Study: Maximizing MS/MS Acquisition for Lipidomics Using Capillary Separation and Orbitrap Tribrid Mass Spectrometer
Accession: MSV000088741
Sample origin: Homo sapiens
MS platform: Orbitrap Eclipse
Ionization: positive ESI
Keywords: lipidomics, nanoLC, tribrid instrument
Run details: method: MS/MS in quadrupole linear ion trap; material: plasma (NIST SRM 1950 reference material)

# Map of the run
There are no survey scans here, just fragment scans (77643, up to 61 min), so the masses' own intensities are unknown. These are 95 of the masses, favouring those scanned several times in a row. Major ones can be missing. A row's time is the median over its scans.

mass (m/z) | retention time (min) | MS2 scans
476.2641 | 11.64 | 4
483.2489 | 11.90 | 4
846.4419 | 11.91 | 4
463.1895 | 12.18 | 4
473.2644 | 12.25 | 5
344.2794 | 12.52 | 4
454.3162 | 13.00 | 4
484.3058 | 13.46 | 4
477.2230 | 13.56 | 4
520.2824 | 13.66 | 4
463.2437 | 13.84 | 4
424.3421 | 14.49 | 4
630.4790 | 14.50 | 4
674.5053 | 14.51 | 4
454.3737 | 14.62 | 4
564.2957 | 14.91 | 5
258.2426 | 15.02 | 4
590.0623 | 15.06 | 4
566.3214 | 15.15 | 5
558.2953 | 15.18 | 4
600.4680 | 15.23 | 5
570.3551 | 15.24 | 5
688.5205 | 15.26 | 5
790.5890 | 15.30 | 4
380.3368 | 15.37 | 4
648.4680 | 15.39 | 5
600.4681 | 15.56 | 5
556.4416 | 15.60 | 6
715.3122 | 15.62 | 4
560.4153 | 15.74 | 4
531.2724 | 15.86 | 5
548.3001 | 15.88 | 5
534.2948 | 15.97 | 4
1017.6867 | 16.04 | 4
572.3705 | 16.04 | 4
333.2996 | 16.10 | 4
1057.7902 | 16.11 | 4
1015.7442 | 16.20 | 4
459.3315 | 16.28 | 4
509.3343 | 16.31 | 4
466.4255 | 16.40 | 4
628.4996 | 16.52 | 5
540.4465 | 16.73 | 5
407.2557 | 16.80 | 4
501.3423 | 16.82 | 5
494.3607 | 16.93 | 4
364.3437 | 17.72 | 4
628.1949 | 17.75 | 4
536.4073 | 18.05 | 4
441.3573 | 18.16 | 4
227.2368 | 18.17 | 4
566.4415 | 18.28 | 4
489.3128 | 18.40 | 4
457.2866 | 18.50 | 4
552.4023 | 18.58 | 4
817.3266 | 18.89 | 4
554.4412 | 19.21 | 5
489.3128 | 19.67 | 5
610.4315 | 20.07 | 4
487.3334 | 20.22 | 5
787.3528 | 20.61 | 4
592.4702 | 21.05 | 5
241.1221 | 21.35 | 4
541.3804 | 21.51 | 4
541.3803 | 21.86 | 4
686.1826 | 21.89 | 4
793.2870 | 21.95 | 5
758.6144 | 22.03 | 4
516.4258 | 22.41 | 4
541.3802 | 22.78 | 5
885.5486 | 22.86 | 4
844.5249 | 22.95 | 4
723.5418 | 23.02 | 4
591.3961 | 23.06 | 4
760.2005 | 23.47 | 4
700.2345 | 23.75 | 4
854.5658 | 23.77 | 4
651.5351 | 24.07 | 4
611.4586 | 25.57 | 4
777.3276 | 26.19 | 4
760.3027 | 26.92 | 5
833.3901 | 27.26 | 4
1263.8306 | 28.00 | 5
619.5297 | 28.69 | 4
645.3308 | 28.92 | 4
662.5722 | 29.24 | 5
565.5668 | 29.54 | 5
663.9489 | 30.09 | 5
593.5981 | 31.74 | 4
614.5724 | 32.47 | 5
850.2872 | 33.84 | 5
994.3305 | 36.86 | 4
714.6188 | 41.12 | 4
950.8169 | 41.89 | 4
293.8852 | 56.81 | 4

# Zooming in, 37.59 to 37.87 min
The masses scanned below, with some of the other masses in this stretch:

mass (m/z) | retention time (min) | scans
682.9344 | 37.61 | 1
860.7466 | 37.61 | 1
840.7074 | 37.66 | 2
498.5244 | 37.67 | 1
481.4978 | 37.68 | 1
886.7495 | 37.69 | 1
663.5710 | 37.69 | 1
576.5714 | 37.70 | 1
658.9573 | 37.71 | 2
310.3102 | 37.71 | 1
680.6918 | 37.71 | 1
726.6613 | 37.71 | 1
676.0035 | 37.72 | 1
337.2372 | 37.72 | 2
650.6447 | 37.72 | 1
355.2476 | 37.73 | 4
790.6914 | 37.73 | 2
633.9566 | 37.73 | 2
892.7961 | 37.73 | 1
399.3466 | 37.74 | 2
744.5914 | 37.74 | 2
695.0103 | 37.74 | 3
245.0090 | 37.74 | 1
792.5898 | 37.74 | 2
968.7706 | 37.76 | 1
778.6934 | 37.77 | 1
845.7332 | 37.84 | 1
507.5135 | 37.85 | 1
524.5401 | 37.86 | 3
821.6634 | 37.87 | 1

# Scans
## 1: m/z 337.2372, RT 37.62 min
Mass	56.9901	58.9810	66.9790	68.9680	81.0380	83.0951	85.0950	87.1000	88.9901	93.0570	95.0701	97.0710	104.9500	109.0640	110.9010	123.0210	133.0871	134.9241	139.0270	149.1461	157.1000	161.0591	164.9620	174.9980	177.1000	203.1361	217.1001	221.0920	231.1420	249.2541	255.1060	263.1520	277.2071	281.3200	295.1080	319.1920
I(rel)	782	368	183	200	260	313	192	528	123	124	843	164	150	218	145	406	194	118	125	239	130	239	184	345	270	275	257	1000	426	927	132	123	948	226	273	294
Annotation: Ion formula probably C20H33O4+. Much of the strong signal is not assigned to this ion.

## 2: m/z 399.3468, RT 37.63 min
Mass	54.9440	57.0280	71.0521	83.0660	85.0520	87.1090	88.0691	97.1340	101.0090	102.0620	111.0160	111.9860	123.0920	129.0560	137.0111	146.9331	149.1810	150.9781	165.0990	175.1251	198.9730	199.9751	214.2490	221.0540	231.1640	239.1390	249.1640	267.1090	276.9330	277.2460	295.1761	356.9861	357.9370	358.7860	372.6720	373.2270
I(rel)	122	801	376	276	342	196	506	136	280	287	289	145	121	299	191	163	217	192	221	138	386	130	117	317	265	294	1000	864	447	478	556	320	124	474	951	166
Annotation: Ion formula probably C24H47O4+. Much of the strong signal is not assigned to this ion.

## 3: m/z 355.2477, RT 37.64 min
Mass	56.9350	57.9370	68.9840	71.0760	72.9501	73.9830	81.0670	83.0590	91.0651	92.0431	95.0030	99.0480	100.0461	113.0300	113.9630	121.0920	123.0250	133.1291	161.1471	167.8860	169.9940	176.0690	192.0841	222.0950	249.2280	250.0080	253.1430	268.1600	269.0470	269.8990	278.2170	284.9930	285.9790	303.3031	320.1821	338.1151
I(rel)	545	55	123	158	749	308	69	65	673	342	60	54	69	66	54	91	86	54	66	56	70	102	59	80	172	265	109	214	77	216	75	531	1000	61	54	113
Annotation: Likely siloxane background ion. A better scan would help confirm this. Confidence 0.93.

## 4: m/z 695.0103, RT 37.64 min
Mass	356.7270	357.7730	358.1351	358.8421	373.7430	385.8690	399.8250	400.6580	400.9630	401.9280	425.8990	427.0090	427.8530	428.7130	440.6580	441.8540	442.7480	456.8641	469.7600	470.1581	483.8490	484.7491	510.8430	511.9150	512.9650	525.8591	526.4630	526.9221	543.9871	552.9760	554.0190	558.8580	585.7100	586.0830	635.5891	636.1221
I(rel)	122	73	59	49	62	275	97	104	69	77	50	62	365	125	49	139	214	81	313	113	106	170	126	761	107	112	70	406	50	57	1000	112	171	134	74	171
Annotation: Likely inorganic or metal-containing ion. Confidence 0.65.

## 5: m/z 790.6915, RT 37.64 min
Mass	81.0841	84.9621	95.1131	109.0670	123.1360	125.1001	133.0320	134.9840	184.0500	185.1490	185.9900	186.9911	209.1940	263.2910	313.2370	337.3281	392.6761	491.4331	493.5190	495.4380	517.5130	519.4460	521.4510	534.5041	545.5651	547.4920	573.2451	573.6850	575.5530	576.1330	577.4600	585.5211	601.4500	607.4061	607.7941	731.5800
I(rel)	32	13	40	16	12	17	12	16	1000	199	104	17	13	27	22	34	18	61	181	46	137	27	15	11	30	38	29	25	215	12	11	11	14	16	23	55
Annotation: Ion formula probably C49H92NO6+.

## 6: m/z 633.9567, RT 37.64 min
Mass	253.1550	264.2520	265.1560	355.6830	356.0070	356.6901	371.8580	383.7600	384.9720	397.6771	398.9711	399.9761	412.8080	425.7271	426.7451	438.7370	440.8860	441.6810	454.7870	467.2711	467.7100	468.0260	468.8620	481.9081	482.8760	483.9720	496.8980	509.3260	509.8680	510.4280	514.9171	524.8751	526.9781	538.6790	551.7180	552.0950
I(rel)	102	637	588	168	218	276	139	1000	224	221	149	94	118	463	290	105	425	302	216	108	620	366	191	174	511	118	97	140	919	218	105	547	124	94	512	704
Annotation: Likely inorganic or metal-containing ion. Confidence 0.65.

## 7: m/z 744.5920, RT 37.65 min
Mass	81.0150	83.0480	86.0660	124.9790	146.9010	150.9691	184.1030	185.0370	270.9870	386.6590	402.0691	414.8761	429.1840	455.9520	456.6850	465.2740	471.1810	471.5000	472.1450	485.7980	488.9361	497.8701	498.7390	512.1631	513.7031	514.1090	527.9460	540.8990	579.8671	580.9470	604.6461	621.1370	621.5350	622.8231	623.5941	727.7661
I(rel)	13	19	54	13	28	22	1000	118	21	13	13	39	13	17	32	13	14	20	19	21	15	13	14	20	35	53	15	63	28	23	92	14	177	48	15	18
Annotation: Ion formula probably C42H83NO7P+. This ion alone may not settle the call. Much of the strong signal is not assigned to this ion.

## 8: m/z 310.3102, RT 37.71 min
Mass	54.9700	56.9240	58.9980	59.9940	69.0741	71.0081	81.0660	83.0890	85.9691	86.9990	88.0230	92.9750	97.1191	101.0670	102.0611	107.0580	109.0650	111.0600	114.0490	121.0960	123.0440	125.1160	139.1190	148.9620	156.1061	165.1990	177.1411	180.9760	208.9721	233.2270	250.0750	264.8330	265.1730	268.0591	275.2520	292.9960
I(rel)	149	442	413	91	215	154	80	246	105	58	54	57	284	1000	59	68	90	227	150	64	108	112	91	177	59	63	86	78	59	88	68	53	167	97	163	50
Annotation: Ion formula probably C20H40NO+. A better scan would help confirm this. Much of the strong signal is not assigned to this ion.

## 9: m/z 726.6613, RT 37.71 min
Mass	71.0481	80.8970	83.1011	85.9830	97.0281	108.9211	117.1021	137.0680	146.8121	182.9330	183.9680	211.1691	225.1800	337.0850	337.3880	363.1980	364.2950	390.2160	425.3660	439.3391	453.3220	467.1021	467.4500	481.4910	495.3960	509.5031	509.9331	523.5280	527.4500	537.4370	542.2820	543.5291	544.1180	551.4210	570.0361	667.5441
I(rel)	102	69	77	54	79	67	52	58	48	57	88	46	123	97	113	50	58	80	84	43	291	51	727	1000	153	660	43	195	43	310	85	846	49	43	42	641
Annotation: Ion formula probably C44H88NO6+. A better scan would help confirm this. Much of the strong signal is not assigned to this ion.

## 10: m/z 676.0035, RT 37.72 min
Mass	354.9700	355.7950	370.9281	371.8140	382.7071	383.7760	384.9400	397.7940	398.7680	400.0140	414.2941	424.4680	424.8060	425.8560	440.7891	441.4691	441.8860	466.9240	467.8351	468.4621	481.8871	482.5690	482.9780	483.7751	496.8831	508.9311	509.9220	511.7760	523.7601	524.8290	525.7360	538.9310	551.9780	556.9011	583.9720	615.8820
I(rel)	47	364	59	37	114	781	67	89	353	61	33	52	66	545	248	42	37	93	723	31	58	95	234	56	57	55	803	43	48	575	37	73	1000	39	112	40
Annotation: Likely inorganic or metal-containing ion. Confidence 0.65.

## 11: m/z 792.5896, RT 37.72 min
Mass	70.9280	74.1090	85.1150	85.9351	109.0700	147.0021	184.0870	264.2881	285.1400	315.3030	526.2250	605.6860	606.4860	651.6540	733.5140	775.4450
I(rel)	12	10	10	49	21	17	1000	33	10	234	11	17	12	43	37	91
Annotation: Tentatively the lipid PC 38:4 (C46H84NO8P, [M+H-H2O]+). A better scan would help confirm this. Confidence 0.69.
Fragment ions:
  184.0870 C13H12O+•
  315.3030 C23H39+

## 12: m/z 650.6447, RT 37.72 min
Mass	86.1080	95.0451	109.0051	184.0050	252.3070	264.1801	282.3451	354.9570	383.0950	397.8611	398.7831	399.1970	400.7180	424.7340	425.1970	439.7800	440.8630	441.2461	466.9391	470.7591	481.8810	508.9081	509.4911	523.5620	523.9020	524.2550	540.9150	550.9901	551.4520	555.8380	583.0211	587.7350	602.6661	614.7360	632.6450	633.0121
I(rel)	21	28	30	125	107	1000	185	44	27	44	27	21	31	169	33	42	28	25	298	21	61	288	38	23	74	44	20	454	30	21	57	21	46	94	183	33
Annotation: Ion formula probably C42H84NO3+. This ion alone may not settle the call. Much of the strong signal is not assigned to this ion.

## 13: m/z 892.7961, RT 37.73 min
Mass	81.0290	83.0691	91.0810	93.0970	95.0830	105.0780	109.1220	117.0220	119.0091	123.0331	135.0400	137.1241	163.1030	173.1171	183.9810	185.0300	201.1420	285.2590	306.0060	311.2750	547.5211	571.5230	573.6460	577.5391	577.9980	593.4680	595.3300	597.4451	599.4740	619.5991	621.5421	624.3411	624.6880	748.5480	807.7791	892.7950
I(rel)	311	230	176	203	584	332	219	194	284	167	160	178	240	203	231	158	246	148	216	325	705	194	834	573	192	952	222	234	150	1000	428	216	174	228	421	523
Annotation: Tentatively the lipid HexCer 49:1;O2 (C55H107NO8, [M+H-H2O]+).

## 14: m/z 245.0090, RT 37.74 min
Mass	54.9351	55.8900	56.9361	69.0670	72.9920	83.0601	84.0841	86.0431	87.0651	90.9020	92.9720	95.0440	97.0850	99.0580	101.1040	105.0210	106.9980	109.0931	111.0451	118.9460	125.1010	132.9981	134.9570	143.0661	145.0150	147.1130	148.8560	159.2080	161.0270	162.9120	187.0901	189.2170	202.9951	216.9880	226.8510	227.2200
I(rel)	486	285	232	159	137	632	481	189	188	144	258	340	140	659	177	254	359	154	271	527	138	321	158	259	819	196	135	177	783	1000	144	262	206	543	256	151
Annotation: No formula scored well. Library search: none.

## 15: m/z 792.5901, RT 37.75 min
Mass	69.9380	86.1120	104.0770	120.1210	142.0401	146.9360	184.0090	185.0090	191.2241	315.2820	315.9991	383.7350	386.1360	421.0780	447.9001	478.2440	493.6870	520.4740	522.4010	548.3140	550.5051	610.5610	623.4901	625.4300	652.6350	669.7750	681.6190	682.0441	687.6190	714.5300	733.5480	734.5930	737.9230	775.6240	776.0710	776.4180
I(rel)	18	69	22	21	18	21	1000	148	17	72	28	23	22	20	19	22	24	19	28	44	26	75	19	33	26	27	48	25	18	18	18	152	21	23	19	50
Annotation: Ion formula probably C46H83NO7P+.

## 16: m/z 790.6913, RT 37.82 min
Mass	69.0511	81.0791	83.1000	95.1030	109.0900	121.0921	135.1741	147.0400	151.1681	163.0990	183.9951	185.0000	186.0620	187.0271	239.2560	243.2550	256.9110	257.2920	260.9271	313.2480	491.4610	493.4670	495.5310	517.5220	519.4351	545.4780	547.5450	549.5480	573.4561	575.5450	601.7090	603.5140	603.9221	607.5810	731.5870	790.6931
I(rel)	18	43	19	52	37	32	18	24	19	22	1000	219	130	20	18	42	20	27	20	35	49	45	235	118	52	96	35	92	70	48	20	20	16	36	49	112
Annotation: Ion formula probably C49H92NO6+. Much of the strong signal is not assigned to this ion.

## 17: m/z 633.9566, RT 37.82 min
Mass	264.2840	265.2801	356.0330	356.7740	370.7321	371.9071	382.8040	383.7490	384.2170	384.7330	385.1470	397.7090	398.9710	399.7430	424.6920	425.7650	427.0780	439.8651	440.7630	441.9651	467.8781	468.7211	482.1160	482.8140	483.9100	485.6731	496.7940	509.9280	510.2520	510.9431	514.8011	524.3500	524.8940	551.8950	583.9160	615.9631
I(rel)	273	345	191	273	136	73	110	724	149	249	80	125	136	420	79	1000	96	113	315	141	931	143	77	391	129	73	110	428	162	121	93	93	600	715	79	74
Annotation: Likely inorganic or metal-containing ion. Confidence 0.65.

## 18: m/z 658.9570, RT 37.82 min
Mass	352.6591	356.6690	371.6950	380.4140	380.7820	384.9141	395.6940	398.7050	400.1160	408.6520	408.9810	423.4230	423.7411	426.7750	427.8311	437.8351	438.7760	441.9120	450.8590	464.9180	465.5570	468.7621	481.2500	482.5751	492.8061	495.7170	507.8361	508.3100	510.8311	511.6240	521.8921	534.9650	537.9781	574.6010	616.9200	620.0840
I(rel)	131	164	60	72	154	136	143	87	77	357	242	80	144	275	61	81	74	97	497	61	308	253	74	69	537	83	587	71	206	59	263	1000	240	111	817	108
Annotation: Likely inorganic or metal-containing ion. Confidence 0.65.

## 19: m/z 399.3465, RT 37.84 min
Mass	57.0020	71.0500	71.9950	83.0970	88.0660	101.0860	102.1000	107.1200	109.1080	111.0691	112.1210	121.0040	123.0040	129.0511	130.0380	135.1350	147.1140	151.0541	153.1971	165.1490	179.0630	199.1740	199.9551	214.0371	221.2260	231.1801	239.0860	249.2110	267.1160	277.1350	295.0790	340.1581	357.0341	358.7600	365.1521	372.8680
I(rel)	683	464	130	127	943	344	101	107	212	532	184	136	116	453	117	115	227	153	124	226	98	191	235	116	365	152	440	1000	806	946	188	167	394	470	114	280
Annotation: Ion formula probably C24H47O4+. Much of the strong signal is not assigned to this ion.

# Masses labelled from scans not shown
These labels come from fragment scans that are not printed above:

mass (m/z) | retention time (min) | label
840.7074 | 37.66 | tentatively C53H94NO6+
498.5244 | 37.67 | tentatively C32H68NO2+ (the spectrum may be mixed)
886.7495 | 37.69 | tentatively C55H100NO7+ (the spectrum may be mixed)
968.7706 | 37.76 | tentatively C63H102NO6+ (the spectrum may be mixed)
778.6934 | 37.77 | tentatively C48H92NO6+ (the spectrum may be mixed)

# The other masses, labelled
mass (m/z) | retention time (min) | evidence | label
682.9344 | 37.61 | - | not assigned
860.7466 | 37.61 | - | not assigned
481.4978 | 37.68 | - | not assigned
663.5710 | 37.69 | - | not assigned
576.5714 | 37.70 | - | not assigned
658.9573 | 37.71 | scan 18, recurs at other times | probably an inorganic or metal-containing ion (perhaps background, or a peak's tail)
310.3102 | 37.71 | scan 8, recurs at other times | tentatively C20H40NO+ (the spectrum may be mixed) (perhaps background, or a peak's tail)
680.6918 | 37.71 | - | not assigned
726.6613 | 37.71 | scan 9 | tentatively C44H88NO6+ (the spectrum may be mixed)
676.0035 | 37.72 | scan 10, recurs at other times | probably an inorganic or metal-containing ion (perhaps background, or a peak's tail)
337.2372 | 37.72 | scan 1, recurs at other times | tentatively C20H33O4+ (the spectrum may be mixed) (perhaps background, or a peak's tail)
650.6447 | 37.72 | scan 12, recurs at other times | tentatively C42H84NO3+ (the spectrum may be mixed) (perhaps background, or a peak's tail)
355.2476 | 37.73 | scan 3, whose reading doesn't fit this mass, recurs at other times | not assigned (perhaps background, or a peak's tail)
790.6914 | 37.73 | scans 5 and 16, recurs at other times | tentatively C49H92NO6+ (perhaps background, or a peak's tail)
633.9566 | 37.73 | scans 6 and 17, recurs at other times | probably an inorganic or metal-containing ion (perhaps background, or a peak's tail)
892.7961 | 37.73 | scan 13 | tentatively HexCer 49:1;O2, C55H107NO8 [M+H-H2O]+
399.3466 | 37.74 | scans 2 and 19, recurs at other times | tentatively C24H47O4+ (the spectrum may be mixed) (perhaps background, or a peak's tail)
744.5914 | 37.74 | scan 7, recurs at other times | tentatively C42H83NO7P+ (the spectrum may be mixed) (perhaps background, or a peak's tail)
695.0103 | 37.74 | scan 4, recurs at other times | probably an inorganic or metal-containing ion (perhaps background, or a peak's tail)
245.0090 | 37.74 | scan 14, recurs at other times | not assigned (perhaps background, or a peak's tail)
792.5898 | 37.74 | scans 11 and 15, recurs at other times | tentatively PC 38:4, C46H84NO8P [M+H-H2O]+ (perhaps background, or a peak's tail)
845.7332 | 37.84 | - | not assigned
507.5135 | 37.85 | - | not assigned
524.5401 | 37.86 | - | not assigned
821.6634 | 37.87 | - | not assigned